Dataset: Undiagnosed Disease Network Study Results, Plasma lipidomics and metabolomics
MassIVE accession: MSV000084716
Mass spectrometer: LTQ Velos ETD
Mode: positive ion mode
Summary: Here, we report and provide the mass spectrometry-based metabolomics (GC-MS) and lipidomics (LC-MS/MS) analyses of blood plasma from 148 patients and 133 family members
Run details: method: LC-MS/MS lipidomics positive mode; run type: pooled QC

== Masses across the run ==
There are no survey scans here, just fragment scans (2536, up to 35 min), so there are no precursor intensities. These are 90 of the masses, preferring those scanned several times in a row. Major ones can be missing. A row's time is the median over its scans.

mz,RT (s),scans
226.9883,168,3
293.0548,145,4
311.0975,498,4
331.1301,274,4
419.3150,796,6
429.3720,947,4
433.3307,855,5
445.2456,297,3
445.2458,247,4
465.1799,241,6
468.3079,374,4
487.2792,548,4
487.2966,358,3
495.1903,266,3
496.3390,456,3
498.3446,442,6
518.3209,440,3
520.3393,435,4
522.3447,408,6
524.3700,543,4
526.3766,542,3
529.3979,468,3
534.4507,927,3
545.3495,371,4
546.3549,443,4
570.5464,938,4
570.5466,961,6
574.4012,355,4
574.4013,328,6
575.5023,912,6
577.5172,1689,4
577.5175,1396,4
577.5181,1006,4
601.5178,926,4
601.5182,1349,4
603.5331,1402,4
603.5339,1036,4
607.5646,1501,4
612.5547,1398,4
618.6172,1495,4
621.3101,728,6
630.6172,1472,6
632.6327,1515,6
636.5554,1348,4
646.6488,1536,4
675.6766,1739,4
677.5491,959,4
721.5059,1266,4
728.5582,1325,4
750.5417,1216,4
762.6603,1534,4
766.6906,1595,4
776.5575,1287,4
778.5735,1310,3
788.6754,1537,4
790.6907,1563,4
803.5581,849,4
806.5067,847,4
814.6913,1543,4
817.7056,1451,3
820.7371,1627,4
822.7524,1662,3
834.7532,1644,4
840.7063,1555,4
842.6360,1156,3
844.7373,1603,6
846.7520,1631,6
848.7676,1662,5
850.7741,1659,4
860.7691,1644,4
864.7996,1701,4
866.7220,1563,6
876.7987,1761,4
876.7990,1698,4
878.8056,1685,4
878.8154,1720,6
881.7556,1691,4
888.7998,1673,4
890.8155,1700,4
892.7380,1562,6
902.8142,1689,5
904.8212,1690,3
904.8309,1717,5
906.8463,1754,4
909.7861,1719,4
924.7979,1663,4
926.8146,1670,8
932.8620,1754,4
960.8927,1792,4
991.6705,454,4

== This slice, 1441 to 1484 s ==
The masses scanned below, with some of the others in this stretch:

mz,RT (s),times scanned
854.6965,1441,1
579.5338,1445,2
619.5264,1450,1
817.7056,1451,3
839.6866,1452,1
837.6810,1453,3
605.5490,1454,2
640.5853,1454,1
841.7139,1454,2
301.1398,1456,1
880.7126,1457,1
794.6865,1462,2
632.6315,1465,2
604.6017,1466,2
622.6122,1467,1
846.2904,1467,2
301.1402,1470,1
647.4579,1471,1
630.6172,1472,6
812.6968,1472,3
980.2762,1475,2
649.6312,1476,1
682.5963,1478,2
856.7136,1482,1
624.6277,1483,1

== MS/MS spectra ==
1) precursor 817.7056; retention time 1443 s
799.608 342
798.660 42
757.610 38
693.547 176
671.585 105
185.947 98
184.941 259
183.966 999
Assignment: Ion formula probably C47H96N2O6P+. The selected precursor is its M+2 isotope peak.

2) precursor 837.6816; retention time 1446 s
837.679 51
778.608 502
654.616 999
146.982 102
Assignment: Likely the lipid SM 42:1;O2 (C47H95N2O6P, [M+Na]+). Estimated probability 0.83.
Peak assignments:
m/z 146.982 C2H5NaO4P+
m/z 654.616 C42H81NNaO2+ (loss of C5H14NO4P)
m/z 778.608 C44H86NNaO6P+ (loss of C3H9N)
m/z 837.679 precursor

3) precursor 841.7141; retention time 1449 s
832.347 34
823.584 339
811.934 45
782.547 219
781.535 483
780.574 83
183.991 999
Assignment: Ion formula probably C49H98N2O6P+. This scan alone may not settle the call. Some main peaks are unassigned, so the spectrum may be mixed.

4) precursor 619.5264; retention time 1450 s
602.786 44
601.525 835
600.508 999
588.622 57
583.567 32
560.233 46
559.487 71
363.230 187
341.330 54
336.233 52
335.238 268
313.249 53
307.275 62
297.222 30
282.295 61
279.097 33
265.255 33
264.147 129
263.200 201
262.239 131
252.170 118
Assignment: Ion formula probably C37H72NaO5+. This ion alone may not settle the call.

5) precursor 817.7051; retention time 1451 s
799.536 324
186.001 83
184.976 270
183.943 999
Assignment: Ion formula probably C47H96N2O6P+. The selected precursor is its M+2 isotope peak.

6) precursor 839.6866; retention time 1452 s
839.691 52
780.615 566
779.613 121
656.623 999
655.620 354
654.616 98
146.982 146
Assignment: A weak lead: SM 42:1;O2, C47H95N2O6P, [M+Na]+. The selected precursor is its M+2 isotope peak. Estimated probability 0.68.

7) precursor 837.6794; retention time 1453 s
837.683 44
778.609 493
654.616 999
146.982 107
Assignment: Likely the lipid SM 42:1;O2 (C47H95N2O6P, [M+Na]+). Estimated probability 0.83.
Peak assignments:
m/z 146.982 C2H5NaO4P+
m/z 778.609 C44H86NNaO6P+ (loss of C3H9N)
m/z 837.683 precursor

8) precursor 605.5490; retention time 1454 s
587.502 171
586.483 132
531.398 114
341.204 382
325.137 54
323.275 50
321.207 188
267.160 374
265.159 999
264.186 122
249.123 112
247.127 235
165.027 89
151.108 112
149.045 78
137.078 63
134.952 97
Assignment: Ion formula probably C39H73O4+.

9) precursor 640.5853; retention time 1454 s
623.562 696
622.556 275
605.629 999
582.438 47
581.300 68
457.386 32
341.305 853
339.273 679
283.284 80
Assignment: Ion formula probably C39H78NO5+.

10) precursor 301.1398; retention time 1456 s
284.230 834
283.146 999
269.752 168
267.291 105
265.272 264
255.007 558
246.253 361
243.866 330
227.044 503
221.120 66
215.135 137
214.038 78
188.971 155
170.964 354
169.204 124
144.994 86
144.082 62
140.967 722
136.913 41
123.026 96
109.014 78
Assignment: Ion formula probably C16H22NaO4+. This ion alone may not settle the call.

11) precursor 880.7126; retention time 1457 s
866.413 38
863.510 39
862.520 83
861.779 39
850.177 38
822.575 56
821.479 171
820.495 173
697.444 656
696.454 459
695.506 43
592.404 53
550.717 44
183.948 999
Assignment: The ion is C52H99NO7P+. This scan alone may not settle the call. Some main peaks are unassigned, so the spectrum may be mixed.

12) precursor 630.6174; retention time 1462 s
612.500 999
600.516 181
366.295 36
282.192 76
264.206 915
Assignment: The ion is C42H80NO2+. This scan alone may not settle the call. Some main peaks are unassigned, so the spectrum may be mixed.

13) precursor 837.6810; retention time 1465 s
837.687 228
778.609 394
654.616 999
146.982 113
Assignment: Likely the lipid SM 42:1;O2 (C47H95N2O6P, [M+Na]+). Estimated probability 0.83.
Peak assignments:
m/z 146.982 C2H5NaO4P+
m/z 654.616 C42H81NNaO2+ (loss of C5H14NO4P)
m/z 778.609 C44H86NNaO6P+ (loss of C3H9N)
m/z 837.687 precursor

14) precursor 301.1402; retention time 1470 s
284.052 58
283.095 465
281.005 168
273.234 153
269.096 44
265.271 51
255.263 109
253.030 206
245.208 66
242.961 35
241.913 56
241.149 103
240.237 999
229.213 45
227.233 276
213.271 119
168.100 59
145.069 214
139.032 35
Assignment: The ion is C16H22NaO4+. This ion alone may not settle the call. Some main peaks are unassigned, so the spectrum may be mixed.

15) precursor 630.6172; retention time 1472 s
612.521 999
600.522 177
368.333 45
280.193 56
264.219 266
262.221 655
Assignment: Likely inorganic or metal-containing ion. Estimated probability 0.80.

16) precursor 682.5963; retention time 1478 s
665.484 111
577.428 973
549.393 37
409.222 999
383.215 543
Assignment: The ion is C41H80NO6+. This scan alone may not settle the call. Some main peaks are unassigned, so the spectrum may be mixed.

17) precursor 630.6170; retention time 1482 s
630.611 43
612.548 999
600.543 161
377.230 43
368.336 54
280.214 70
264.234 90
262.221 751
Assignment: Likely inorganic or metal-containing ion. Estimated probability 0.80.

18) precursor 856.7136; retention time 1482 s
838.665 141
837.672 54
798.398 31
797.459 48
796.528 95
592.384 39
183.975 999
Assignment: Ion formula probably C50H99NO7P+. This scan alone may not settle the call.

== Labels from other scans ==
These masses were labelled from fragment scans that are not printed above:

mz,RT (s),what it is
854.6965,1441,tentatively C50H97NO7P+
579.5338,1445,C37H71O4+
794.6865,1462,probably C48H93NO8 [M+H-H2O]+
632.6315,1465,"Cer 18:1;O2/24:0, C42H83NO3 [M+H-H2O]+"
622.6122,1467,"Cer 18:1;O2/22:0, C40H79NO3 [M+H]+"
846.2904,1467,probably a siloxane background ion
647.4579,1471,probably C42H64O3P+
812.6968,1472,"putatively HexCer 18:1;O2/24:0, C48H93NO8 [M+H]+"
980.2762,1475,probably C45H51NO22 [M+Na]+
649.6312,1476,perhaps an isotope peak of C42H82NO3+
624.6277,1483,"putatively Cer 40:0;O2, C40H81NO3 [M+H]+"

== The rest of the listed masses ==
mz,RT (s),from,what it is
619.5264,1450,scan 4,tentatively C37H72NaO5+
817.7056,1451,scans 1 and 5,perhaps an isotope peak of C47H96N2O6P+
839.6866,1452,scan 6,perhaps an isotope peak of C47H95N2NaO6P+
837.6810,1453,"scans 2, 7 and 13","likely SM 42:1;O2, C47H95N2O6P [M+Na]+"
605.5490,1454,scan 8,tentatively C39H73O4+
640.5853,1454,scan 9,tentatively C39H78NO5+
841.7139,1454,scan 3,tentatively C49H98N2O6P+ (the spectrum may be mixed)
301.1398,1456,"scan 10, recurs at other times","tentatively C16H22NaO4+ (perhaps background, or a peak's tail)"
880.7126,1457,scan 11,probably C52H99NO7P+ (the spectrum may be mixed)
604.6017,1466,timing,probably [M+H-H2O]+ of the molecule that gives 622.6122 (Cer 18:1;O2/22:0)
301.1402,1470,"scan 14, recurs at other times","probably C16H22NaO4+ (the spectrum may be mixed) (perhaps background, or a peak's tail)"
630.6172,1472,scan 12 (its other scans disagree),probably C42H80NO2+ (the spectrum may be mixed)
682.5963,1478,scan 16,probably C41H80NO6+ (the spectrum may be mixed)
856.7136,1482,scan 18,tentatively C50H99NO7P+

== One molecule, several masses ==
- At 1467 s, 2 masses probably come from one molecule, Cer 18:1;O2/22:0 (C40H79NO3): 622.6122 [M+H]+ and 604.6017 [M+H-H2O]+.